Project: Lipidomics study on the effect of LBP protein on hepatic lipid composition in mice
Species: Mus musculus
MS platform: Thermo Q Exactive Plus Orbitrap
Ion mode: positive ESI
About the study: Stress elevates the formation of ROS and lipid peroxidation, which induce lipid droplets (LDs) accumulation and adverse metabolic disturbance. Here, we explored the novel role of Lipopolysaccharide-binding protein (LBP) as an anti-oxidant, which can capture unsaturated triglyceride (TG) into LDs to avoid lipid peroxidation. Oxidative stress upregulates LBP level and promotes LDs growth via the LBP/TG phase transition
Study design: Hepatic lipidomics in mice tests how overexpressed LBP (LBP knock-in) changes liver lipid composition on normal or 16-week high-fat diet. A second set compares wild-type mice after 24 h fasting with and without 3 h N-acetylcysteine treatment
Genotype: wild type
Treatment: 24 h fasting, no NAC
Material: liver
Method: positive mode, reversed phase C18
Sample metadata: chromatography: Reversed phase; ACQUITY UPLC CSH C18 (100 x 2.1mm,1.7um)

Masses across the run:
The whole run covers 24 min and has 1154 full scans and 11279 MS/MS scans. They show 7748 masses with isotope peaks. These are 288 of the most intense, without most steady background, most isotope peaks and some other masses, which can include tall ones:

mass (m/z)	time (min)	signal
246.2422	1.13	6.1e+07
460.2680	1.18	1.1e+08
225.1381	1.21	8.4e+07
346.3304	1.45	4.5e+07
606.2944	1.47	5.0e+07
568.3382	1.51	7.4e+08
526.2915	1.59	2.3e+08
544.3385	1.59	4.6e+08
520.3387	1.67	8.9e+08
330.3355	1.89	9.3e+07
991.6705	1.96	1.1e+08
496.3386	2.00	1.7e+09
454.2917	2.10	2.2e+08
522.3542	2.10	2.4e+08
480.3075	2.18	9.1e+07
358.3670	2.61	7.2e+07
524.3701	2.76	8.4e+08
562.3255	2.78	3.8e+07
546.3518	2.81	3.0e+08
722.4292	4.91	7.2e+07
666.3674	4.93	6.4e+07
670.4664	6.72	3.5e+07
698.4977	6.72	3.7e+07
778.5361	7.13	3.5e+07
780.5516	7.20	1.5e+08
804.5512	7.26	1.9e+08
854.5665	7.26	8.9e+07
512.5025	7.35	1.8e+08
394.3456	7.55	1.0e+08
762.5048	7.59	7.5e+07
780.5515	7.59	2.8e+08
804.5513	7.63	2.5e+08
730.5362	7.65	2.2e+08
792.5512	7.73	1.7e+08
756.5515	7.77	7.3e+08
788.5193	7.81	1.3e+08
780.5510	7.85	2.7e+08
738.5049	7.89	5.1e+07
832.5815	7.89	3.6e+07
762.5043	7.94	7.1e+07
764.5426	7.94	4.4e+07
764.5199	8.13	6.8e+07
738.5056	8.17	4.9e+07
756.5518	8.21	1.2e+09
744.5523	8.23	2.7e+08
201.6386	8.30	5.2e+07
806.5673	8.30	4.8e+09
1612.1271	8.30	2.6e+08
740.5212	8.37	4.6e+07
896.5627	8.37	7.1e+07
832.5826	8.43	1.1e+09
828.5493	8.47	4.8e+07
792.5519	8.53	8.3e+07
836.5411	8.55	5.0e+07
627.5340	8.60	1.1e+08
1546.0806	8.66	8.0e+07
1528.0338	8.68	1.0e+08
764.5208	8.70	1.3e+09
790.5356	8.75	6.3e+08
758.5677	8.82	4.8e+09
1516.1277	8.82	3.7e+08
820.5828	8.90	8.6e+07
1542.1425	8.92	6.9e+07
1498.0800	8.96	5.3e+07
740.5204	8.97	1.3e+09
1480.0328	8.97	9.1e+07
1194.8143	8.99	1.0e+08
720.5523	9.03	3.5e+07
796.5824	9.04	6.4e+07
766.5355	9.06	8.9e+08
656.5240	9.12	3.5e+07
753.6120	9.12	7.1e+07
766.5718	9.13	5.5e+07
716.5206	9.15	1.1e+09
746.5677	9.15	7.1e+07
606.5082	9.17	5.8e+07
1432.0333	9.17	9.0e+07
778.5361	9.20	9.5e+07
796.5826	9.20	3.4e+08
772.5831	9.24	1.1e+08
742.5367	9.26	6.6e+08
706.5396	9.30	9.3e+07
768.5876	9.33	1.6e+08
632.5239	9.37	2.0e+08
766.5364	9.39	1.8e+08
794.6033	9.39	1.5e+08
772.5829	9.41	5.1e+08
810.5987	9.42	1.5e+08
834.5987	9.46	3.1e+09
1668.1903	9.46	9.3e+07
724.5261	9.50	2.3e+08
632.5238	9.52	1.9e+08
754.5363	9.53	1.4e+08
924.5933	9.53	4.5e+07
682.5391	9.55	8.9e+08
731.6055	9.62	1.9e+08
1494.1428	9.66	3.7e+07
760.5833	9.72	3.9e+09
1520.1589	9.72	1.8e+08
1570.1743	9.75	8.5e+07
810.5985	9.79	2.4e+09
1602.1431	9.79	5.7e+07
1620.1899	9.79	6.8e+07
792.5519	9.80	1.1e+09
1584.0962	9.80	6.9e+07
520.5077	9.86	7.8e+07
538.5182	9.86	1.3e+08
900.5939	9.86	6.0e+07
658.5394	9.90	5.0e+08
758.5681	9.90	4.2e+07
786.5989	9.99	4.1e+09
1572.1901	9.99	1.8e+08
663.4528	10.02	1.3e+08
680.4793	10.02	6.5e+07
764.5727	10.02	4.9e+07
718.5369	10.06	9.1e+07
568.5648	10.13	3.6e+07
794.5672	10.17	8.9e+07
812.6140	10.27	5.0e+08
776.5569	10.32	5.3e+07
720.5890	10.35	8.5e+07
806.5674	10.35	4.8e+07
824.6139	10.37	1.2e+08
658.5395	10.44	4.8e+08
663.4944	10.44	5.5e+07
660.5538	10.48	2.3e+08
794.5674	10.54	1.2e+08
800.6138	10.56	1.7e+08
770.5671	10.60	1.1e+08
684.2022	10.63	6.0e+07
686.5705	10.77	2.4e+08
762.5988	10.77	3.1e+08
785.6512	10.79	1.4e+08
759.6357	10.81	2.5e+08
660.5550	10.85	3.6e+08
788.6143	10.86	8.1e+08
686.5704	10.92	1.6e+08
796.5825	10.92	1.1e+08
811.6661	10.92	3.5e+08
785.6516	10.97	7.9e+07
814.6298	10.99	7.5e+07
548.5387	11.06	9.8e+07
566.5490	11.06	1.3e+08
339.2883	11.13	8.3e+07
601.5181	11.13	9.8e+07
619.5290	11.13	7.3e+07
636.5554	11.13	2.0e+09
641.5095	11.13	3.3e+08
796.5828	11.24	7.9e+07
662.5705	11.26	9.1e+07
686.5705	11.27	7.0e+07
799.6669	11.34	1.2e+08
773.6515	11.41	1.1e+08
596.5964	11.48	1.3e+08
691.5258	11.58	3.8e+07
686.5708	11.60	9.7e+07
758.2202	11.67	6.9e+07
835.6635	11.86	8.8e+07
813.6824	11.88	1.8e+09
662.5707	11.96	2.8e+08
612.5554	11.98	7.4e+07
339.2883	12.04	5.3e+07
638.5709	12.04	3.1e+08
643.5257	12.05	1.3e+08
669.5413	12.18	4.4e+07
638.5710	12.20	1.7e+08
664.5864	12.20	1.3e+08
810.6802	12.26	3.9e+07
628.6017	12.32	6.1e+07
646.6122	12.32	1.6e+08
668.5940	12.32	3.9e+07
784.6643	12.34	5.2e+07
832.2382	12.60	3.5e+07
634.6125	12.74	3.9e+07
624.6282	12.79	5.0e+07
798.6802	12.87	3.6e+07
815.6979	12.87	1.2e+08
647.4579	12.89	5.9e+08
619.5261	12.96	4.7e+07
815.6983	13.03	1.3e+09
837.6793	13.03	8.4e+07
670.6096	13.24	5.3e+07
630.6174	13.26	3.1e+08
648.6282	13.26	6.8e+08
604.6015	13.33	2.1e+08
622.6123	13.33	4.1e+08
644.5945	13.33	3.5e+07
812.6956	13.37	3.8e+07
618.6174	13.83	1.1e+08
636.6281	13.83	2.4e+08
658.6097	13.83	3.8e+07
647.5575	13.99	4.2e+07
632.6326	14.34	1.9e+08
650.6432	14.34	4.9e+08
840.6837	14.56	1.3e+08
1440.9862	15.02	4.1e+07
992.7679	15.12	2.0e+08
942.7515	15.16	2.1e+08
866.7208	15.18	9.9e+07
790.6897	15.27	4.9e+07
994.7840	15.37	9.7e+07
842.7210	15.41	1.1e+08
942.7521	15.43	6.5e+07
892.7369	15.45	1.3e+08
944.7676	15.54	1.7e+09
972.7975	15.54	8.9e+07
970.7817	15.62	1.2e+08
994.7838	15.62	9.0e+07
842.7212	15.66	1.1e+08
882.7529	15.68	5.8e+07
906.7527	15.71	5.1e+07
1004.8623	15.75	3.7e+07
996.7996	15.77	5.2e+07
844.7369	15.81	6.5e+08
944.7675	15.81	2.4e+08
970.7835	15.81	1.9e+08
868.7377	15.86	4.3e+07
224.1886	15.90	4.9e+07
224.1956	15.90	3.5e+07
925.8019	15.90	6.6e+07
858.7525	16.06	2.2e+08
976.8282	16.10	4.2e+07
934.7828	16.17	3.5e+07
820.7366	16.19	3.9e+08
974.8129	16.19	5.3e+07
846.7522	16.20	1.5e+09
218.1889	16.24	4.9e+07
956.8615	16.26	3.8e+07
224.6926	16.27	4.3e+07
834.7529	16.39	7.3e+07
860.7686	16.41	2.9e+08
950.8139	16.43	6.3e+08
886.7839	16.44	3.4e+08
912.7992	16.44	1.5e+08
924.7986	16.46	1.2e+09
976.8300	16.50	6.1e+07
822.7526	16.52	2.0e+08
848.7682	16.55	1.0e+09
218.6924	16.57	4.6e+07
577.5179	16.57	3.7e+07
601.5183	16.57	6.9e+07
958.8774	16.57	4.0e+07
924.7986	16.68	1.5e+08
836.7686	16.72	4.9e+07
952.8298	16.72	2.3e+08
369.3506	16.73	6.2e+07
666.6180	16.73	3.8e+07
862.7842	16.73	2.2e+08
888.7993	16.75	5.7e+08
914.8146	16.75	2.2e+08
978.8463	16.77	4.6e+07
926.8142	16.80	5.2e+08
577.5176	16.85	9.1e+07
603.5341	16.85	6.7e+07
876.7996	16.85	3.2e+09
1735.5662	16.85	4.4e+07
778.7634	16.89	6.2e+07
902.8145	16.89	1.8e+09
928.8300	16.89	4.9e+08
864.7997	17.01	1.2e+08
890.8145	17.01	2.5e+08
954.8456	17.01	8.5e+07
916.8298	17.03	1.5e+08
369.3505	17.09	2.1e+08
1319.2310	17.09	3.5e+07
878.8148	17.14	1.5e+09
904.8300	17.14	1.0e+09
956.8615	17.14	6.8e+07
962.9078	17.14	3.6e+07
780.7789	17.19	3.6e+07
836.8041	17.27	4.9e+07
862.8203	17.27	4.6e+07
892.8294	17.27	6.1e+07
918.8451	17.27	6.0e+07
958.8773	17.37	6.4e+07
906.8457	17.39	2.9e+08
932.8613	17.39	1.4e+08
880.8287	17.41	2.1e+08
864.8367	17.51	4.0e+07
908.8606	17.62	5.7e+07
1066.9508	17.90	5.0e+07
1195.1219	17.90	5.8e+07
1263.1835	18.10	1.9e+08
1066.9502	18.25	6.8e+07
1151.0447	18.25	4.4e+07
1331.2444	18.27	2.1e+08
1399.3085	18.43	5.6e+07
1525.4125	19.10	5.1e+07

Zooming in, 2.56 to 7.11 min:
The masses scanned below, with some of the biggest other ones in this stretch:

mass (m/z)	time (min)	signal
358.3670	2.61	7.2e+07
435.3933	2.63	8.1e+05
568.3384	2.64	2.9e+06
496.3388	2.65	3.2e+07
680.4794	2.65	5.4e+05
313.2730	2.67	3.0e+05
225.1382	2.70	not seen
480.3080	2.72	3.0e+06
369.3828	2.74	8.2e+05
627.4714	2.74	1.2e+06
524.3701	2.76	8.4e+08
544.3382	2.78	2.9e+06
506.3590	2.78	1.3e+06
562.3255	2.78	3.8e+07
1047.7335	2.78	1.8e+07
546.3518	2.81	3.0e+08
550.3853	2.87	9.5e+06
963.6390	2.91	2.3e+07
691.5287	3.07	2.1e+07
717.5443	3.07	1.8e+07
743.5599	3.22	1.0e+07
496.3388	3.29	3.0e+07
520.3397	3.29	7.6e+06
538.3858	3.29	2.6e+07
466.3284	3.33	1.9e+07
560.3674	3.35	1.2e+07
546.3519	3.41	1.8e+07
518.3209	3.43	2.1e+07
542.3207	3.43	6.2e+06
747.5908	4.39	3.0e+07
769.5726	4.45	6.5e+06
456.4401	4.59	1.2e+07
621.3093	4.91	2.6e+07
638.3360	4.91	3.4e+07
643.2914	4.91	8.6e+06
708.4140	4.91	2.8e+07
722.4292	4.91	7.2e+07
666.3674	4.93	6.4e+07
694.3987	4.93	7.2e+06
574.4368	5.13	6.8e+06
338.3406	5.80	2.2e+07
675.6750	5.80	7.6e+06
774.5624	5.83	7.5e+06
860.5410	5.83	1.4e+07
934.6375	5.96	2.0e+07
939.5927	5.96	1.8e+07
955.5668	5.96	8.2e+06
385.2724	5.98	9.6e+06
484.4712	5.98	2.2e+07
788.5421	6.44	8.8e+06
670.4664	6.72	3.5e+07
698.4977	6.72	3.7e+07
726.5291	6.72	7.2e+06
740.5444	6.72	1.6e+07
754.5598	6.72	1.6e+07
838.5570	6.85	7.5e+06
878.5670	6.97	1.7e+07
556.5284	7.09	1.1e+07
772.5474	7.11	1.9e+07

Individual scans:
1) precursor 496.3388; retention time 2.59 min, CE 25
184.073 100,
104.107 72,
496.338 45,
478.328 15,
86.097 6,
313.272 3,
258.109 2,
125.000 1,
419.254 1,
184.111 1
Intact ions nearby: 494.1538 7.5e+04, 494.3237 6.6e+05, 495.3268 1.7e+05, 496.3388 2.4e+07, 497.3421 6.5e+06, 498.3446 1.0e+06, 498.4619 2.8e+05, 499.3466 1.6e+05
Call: [M+H]+ of LPC 16:0, C24H50NO7P (rule-based lipid annotation).
Peak assignments: 86.097: C5H12N+; 104.107: C5H14NO+; 184.073: C5H15NO4P+; 478.328: C24H49NO6P+ loss of H2O; 496.338: C24H51NO7P+ precursor

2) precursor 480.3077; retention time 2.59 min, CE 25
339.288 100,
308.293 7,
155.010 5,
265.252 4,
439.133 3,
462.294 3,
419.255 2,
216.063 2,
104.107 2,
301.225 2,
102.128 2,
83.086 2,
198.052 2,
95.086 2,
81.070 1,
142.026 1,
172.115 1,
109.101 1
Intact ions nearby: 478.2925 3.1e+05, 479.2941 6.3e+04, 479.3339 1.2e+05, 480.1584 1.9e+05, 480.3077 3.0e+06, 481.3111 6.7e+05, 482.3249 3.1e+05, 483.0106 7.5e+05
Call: Lipid: LPE 18:1 (C23H46NO7P, [M+H]+).
Peak assignments: 155.010: C3H8O5P+; 265.252: C18H33O+; 339.288: C21H39O3+

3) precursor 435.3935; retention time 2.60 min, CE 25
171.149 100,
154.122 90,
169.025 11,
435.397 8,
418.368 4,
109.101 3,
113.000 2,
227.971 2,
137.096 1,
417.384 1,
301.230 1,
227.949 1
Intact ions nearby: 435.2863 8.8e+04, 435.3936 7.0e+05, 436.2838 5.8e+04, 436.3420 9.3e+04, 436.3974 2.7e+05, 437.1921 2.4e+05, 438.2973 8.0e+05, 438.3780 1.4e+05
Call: The ion is C27H51N2O2+. Confidence 1.00.
Peak assignments: 154.122: C9H16NO+; 171.149: C9H19N2O+; 418.368: C27H48NO2+ loss of NH3; 435.397: C27H51N2O2+ precursor

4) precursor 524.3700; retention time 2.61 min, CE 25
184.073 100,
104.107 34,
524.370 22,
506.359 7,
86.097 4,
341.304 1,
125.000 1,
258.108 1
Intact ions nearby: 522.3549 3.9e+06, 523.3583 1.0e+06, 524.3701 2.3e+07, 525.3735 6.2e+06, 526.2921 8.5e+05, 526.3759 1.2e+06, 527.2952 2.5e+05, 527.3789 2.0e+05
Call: Lipid: LPC 18:0 (C26H54NO7P, [M+H]+). Branching and the place of the chain on the backbone are not determined.
Peak assignments: 104.107: C5H14NO+; 184.073: C5H15NO4P+; 506.359: C26H53NO6P+ loss of H2O; 524.370: C26H55NO7P+ precursor

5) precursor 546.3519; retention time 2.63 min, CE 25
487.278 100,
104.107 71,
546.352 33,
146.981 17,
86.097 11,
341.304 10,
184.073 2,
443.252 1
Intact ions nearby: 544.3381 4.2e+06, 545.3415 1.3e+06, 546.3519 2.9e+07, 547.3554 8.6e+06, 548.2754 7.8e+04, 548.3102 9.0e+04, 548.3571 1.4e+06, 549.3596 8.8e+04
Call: Appears at about the same time as scan 4, and together they fit one molecule, C26H54NO7P, as [M+H]+ there and [M+Na]+ here. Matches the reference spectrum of LPC 18:0: C26H54NO7P, ion [M+Na]+. The spectrum gives chain length, not branching or attachment site. Belongs to lysophosphatidylcholine.
Peak assignments: 86.097: C5H12N+; 104.107: C5H14NO+; 146.981: C2H5NaO4P+; 341.304: C21H41O3+; 487.278: C23H45NaO7P+ loss of C3H9N; 546.352: C26H54NNaO7P+ precursor

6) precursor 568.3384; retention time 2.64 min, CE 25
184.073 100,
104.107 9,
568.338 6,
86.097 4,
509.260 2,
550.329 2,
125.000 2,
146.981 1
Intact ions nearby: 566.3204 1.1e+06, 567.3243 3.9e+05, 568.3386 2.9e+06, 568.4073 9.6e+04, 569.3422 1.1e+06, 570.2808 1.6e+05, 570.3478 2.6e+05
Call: lysophosphatidylcholine; LPC 22:6; C30H50NO7P; [M+H]+. Double-bond position and branching are not determined.
Peak assignments: 86.097: C5H12N+; 104.107: C5H14NO+; 184.073: C5H15NO4P+; 568.338: C30H51NO7P+ precursor

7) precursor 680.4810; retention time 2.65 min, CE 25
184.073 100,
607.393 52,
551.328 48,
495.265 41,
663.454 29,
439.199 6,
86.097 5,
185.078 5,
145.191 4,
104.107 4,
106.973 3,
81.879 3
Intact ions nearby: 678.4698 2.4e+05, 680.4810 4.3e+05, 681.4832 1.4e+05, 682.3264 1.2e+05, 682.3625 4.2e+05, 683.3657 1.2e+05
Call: The ion is C42H67NO4P+. This ion alone may not settle the call. Confidence 0.93.
Peak assignments: 184.073: C5H15NO4P+; 495.265: C30H40O4P+; 551.328: C34H48O4P+; 607.393: C38H56O4P+ loss of C4H11N; 663.454: C42H64O4P+ loss of NH3

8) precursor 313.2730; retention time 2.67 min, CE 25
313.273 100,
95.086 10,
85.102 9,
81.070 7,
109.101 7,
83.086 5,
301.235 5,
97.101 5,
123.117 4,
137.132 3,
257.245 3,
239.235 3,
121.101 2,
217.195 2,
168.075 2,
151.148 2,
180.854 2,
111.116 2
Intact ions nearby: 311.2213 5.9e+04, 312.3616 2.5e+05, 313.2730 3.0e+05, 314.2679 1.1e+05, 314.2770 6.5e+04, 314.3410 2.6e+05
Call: The ion is C19H37O3+. Confidence 1.00. Likely class: Glycerolipids.
Peak assignments: 81.070: C6H9+; 83.086: C6H11+; 85.102: C6H13+; 95.086: C7H11+; 97.101: C7H13+; 109.101: C8H13+; 111.116: C8H15+; 121.101: C9H13+; 123.117: C9H15+; 137.132: C10H17+; 151.148: C11H19+; 217.195: C16H25+; 313.273: C19H37O3+ precursor

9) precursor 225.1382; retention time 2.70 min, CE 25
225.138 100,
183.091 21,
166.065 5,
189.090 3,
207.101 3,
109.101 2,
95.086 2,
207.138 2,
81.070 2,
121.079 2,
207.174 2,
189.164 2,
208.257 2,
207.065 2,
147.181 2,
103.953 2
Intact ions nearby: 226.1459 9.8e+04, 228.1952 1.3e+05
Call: Ion formula probably C15H17N2+. Confidence 0.67.
Peak assignments: 81.070: C6H9+; 95.086: C7H11+; 109.101: C8H13+; 166.065: C12H8N+ loss of C3H9N; 183.091: C12H11N2+ loss of C3H6; 225.138: C15H17N2+ precursor

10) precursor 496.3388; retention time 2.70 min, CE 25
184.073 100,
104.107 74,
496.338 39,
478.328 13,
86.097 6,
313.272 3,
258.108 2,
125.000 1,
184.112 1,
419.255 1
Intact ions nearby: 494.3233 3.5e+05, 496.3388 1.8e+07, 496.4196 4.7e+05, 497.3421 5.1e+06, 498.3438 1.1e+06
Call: LPC 16:0, C24H50NO7P, [M+H]+; lysophosphatidylcholine by its class-specific fragments. Branching and the place of the chain on the backbone are not determined.
Peak assignments: 86.097: C5H12N+; 104.107: C5H14NO+; 184.073: C5H15NO4P+; 478.328: C24H49NO6P+ loss of H2O; 496.338: C24H51NO7P+ precursor

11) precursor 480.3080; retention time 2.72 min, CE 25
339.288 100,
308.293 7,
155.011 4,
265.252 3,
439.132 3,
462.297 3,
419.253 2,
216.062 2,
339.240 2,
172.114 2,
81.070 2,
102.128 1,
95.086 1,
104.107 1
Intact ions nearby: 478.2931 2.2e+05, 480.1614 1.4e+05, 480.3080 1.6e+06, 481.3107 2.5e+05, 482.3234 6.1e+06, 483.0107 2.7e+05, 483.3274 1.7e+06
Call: LPE 18:1, C23H46NO7P, [M+H]+; lysophosphatidylethanolamine by its class-specific fragments.
Peak assignments: 155.011: C3H8O5P+; 339.288: C21H39O3+

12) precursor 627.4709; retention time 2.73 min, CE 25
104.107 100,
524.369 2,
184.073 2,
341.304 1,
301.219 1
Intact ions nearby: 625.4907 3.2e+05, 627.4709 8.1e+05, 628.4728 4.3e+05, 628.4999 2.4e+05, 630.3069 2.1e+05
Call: By mass alone: 104.107 C5H14NO+. Commonly read as 104.107 (choline), though other structures fit. Ranked ion formulas (unconfirmed): C38H63N2O5+ 0.35.

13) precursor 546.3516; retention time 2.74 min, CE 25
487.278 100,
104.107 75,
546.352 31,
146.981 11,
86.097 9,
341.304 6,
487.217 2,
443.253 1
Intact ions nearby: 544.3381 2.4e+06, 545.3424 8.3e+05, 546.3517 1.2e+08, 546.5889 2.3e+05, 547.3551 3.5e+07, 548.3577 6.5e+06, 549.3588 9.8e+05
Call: Elutes with scan 4, and the two masses fit one molecule, C26H54NO7P, as [M+H]+ there and [M+Na]+ here. Lipid LPC 18:0 (C26H54NO7P, [M+Na]+), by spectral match. Branching and the place of the chain on the backbone are not determined. Compound class: lysophosphatidylcholine.
Peak assignments: 86.097: C5H12N+; 104.107: C5H14NO+; 146.981: C2H5NaO4P+; 341.304: C21H41O3+; 443.253: C21H41NaO6P+; 487.278: C23H45NaO7P+ loss of C3H9N; 546.352: C26H54NNaO7P+ precursor

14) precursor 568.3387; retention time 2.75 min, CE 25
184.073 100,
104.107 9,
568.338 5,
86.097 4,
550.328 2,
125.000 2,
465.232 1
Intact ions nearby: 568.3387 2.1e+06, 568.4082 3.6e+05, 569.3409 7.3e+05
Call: LPC 22:6, C30H50NO7P, [M+H]+; lysophosphatidylcholine by its class-specific fragments.
Peak assignments: 86.097: C5H12N+; 104.107: C5H14NO+; 184.073: C5H15NO4P+; 568.338: C30H51NO7P+ precursor

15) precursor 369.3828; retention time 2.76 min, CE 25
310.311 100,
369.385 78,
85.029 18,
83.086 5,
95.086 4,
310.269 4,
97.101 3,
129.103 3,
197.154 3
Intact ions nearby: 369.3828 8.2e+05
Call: Tentatively 3-(heptadecanoylamino)propyl-trimethylazanium, CCCCCCCCCCCCCCCCC(=O)NCCC[N+](C)(C)C or a related isomer (C23H49N2O, [M]+). Confidence 0.52. Likely class: Fatty Acyls.
Structure candidates for C23H49N2O [M]+, most likely first: 36% 3-(heptadecanoylamino)propyl-trimethylazanium, CCCCCCCCCCCCCCCCC(=O)NCCC[N+](C)(C)C; 10% [4-(hexadecylamino)-4-oxobutyl]-trimethylazanium, CCCCCCCCCCCCCCCCNC(=O)CCC[N+](C)(C)C; 5% 3-[hexadecanoyl(methyl)amino]propyl-trimethylazanium, CCCCCCCCCCCCCCCC(=O)N(C)CCC[N+](C)(C)C; 49% not listed
Peak assignments: 83.086: C6H11+; 310.311: C20H40NO+ loss of C3H9N; 369.385: C23H49N2O+ precursor

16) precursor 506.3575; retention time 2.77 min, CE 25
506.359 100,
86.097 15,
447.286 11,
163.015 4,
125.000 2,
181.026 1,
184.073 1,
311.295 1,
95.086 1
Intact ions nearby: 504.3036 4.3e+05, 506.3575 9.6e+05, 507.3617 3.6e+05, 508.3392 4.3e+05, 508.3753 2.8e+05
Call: The ion is C26H53NO6P+. Confidence 1.00. Likely class: Glycerophospholipids.
Peak assignments: 86.097: C5H12N+; 125.000: C2H6O4P+; 163.015: C5H8O4P+; 181.026: C5H10O5P+; 184.073: C5H15NO4P+; 447.286: C23H44O6P+ loss of C3H9N; 506.359: C26H53NO6P+ precursor

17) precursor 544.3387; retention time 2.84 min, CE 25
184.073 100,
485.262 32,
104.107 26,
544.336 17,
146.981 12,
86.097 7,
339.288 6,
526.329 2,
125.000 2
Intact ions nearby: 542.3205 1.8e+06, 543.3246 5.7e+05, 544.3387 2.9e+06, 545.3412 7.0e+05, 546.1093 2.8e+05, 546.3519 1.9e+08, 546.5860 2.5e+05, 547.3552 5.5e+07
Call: Lipid LPC 20:4 (C28H50NO7P, [M+H]+); chains and positions are not fixed. Confidence 0.90.
Peak assignments: 86.097: C5H12N+; 104.107: C5H14NO+; 184.073: C5H15NO4P+; 544.336: C28H51NO7P+ precursor

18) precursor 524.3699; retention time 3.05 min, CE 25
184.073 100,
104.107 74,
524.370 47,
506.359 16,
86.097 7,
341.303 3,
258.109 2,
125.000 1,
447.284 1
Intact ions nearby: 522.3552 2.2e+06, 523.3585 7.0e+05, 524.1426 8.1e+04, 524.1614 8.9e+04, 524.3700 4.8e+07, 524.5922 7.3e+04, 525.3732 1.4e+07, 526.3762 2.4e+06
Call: lysophosphatidylcholine; LPC 18:0; C26H54NO7P; [M+H]+. Branching and the place of the chain on the backbone are not determined.
Peak assignments: 86.097: C5H12N+; 104.107: C5H14NO+; 184.073: C5H15NO4P+; 506.359: C26H53NO6P+ loss of H2O; 524.370: C26H55NO7P+ precursor

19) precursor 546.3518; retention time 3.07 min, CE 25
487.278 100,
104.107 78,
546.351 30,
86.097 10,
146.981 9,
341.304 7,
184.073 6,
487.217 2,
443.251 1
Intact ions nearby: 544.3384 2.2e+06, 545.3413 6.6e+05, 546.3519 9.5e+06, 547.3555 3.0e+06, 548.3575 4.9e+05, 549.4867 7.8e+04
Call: This mass peaks at the same time as that of scan 4, and the two masses fit one molecule, C26H54NO7P, as [M+H]+ there and [M+Na]+ here. C26H54NO7P, seen as [M+Na]+: LPC 18:0. Belongs to lysophosphatidylcholine.
Peak assignments: 86.097: C5H12N+; 104.107: C5H14NO+; 146.981: C2H5NaO4P+; 341.304: C21H41O3+; 487.278: C23H45NaO7P+ loss of C3H9N; 546.351: C26H54NNaO7P+ precursor

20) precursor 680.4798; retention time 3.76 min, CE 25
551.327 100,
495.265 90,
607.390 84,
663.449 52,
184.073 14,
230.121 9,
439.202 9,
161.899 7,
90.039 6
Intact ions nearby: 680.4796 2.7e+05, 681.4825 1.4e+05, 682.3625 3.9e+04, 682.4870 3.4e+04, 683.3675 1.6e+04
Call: [M+NH4]+ of C42H63O4P; probably Tris(2,4-di-tert-butylphenyl)phosphate, CC(C)(C)c1ccc(OP(=O)(Oc2ccc(C(C)(C)C)cc2C(C)(C)C)Oc2ccc(C(C)(C)C)cc2C(C)(C)C)c(C(C)(C)C)c1 or a near isomer. Confidence 0.76. Likely class: Organic phosphoric acids and derivatives.
Structure candidates for C42H63O4P [M+NH4]+, most likely first: 35% Tris(2,4-di-tert-butylphenyl)phosphate, CC(C)(C)c1ccc(OP(=O)(Oc2ccc(C(C)(C)C)cc2C(C)(C)C)Oc2ccc(C(C)(C)C)cc2C(C)(C)C)c(C(C)(C)C)c1; 4% tris(3,5-ditert-butylphenyl) phosphate, CC(C)(C)c1cc(OP(=O)(Oc2cc(C(C)(C)C)cc(C(C)(C)C)c2)Oc2cc(C(C)(C)C)cc(C(C)(C)C)c2)cc(C(C)(C)C)c1; 61% not listed
Peak assignments: 184.073: C5H15NO4P+; 439.202: C26H32O4P+; 495.265: C30H40O4P+; 551.327: C34H48O4P+; 607.390: C38H56O4P+ loss of C4H11N

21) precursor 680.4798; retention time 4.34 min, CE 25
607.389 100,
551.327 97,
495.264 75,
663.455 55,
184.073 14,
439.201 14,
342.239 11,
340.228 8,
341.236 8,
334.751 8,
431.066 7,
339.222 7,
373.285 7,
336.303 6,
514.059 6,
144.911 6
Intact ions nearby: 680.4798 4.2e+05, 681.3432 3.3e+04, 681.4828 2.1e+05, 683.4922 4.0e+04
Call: The ion is C42H67NO4P+. Confidence 0.91. Likely class: Organic phosphoric acids and derivatives.
Peak assignments: 184.073: C5H15NO4P+; 495.264: C30H40O4P+; 551.327: C34H48O4P+; 663.455: C42H64O4P+ loss of NH3

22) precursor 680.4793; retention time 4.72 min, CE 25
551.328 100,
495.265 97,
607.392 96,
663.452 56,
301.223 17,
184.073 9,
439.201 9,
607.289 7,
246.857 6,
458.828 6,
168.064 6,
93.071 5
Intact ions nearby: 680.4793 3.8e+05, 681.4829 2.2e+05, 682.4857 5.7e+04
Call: [M+NH4]+ of C42H63O4P; probably Tris(2,4-di-tert-butylphenyl)phosphate, CC(C)(C)c1ccc(OP(=O)(Oc2ccc(C(C)(C)C)cc2C(C)(C)C)Oc2ccc(C(C)(C)C)cc2C(C)(C)C)c(C(C)(C)C)c1 or a near isomer. Confidence 0.75. Likely class: Organic phosphoric acids and derivatives.
Structure candidates for C42H63O4P [M+NH4]+, most likely first: 35% Tris(2,4-di-tert-butylphenyl)phosphate, CC(C)(C)c1ccc(OP(=O)(Oc2ccc(C(C)(C)C)cc2C(C)(C)C)Oc2ccc(C(C)(C)C)cc2C(C)(C)C)c(C(C)(C)C)c1; 4% tris(3,5-ditert-butylphenyl) phosphate, CC(C)(C)c1cc(OP(=O)(Oc2cc(C(C)(C)C)cc(C(C)(C)C)c2)Oc2cc(C(C)(C)C)cc(C(C)(C)C)c2)cc(C(C)(C)C)c1; 61% not listed
Peak assignments: 184.073: C5H15NO4P+; 495.265: C30H40O4P+; 551.328: C34H48O4P+; 607.392: C38H56O4P+ loss of C4H11N; 663.452: C42H64O4P+ loss of NH3

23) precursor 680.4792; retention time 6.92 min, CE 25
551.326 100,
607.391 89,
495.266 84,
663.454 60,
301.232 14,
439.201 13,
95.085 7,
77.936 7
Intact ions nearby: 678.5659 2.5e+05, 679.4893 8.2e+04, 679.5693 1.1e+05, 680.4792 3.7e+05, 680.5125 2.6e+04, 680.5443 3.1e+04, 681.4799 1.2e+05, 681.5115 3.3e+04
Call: The ion is C42H67NO4P+. Confidence 0.91. Likely class: Organic phosphoric acids and derivatives.
Peak assignments: 95.085: C7H11+; 495.266: C30H40O4P+; 607.391: C38H56O4P+ loss of C4H11N; 663.454: C42H64O4P+ loss of NH3

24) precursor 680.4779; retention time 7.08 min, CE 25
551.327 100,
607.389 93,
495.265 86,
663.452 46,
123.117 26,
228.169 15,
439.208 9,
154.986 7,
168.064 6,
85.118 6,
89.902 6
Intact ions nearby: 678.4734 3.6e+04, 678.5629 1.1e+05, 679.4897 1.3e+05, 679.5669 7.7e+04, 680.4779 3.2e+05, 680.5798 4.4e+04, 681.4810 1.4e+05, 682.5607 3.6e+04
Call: [M+NH4]+ of C42H63O4P; probably Tris(2,4-di-tert-butylphenyl)phosphate, CC(C)(C)c1ccc(OP(=O)(Oc2ccc(C(C)(C)C)cc2C(C)(C)C)Oc2ccc(C(C)(C)C)cc2C(C)(C)C)c(C(C)(C)C)c1 or a near isomer. Confidence 0.75. Likely class: Organic phosphoric acids and derivatives.
Structure candidates for C42H63O4P [M+NH4]+, most likely first: 35% Tris(2,4-di-tert-butylphenyl)phosphate, CC(C)(C)c1ccc(OP(=O)(Oc2ccc(C(C)(C)C)cc2C(C)(C)C)Oc2ccc(C(C)(C)C)cc2C(C)(C)C)c(C(C)(C)C)c1; 4% tris(3,5-ditert-butylphenyl) phosphate, CC(C)(C)c1cc(OP(=O)(Oc2cc(C(C)(C)C)cc(C(C)(C)C)c2)Oc2cc(C(C)(C)C)cc(C(C)(C)C)c2)cc(C(C)(C)C)c1; 61% not listed
Peak assignments: 123.117: C9H15+; 495.265: C30H40O4P+; 551.327: C34H48O4P+; 663.452: C42H64O4P+ loss of NH3

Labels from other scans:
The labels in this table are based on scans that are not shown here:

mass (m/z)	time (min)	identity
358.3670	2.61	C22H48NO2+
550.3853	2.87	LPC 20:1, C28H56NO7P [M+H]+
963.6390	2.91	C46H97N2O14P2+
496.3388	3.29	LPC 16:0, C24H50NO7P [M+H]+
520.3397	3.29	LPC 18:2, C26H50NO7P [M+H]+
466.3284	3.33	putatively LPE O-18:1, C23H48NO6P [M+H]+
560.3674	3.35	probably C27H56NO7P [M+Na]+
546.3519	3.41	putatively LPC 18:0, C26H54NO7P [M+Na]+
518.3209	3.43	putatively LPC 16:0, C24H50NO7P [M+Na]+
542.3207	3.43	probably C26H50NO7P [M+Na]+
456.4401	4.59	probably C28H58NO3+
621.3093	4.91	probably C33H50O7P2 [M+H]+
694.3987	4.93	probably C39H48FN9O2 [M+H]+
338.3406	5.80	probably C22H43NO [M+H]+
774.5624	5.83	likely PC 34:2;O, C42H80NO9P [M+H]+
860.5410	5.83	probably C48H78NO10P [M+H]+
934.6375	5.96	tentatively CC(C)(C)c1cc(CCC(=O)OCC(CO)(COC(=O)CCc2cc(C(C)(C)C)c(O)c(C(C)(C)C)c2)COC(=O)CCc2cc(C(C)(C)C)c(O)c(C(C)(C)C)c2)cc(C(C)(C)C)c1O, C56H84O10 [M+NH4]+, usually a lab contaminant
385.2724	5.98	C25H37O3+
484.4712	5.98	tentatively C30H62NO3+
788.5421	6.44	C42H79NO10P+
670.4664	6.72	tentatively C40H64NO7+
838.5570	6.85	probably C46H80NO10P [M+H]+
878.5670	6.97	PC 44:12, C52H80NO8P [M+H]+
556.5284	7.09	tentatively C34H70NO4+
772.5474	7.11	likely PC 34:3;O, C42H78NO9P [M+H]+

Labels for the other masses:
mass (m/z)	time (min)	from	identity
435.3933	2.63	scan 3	C27H51N2O2+
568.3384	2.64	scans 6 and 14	LPC 22:6, C30H50NO7P [M+H]+
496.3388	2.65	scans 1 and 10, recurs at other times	LPC 16:0, C24H50NO7P [M+H]+ (perhaps background, or a peak's tail)
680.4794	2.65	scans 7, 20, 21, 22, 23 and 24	likely Tris(2,4-di-tert-butylphenyl)phosphate or an isomer, C42H63O4P [M+NH4]+, usually a lab contaminant
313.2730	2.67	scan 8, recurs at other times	C19H37O3+ (perhaps background, or a peak's tail)
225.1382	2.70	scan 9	tentatively C15H17N2+ (not in the survey scan, so doubtful)
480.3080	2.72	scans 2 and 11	LPE 18:1, C23H46NO7P [M+H]+
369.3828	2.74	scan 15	tentatively 3-(heptadecanoylamino)propyl-trimethylazanium or an isomer, C23H49N2O [M]+
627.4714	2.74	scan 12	not assigned
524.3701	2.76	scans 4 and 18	LPC 18:0, C26H54NO7P [M+H]+
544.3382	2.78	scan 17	LPC 20:4, C28H50NO7P [M+H]+
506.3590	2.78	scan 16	C26H53NO6P+
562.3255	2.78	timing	probably [M+K]+ of the molecule that gives 524.3701 (LPC 18:0)
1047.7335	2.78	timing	probably [2M+H]+ of the molecule that gives 524.3701 (LPC 18:0)
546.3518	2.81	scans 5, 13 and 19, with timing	probably [M+Na]+ of the molecule that gives 524.3701 (LPC 18:0)
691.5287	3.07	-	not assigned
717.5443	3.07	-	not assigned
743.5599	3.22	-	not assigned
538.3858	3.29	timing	probably [M+H]+ of the molecule that gives 560.3674 (C27H56NO7P)
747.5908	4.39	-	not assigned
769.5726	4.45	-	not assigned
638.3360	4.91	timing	probably [M+NH4]+ of the molecule that gives 621.3093 (C33H50O7P2)
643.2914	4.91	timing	probably [M+Na]+ of the molecule that gives 621.3093 (C33H50O7P2)
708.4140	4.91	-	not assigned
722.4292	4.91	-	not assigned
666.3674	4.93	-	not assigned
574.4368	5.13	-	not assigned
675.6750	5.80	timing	probably [2M+H]+ of the molecule that gives 338.3406 (C22H43NO)
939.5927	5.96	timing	probably [M+Na]+ of the molecule that gives 934.6375 (C56H84O10), usually a lab contaminant
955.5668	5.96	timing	probably [M+K]+ of the molecule that gives 934.6375 (C56H84O10), usually a lab contaminant
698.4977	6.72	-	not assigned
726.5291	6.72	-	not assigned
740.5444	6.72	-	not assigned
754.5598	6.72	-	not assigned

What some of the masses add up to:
- At 2.76 min, 4 masses probably come from one molecule, LPC 18:0 (C26H54NO7P): 524.3701 [M+H]+, 546.3518 [M+Na]+, 562.3255 [M+K]+ and 1047.7335 [2M+H]+.
- At 3.35 min, 2 masses probably come from one molecule, C27H56NO7P: 560.3674 [M+Na]+ and 538.3858 [M+H]+.
- At 4.91 min, 3 masses probably come from one molecule, C33H50O7P2: 621.3093 [M+H]+, 643.2914 [M+Na]+ and 638.3360 [M+NH4]+.
- At 5.80 min, 2 masses probably come from one molecule, C22H43NO: 338.3406 [M+H]+ and 675.6750 [2M+H]+.
- At 5.96 min, 3 masses probably come from one molecule, tentatively CC(C)(C)c1cc(CCC(=O)OCC(CO)(COC(=O)CCc2cc(C(C)(C)C)c(O)c(C(C)(C)C)c2)COC(=O)CCc2cc(C(C)(C)C)c(O)c(C(C)(C)C)c2)cc(C(C)(C)C)c1O (C56H84O10), usually a lab contaminant: 934.6375 [M+NH4]+, 939.5927 [M+Na]+ and 955.5668 [M+K]+.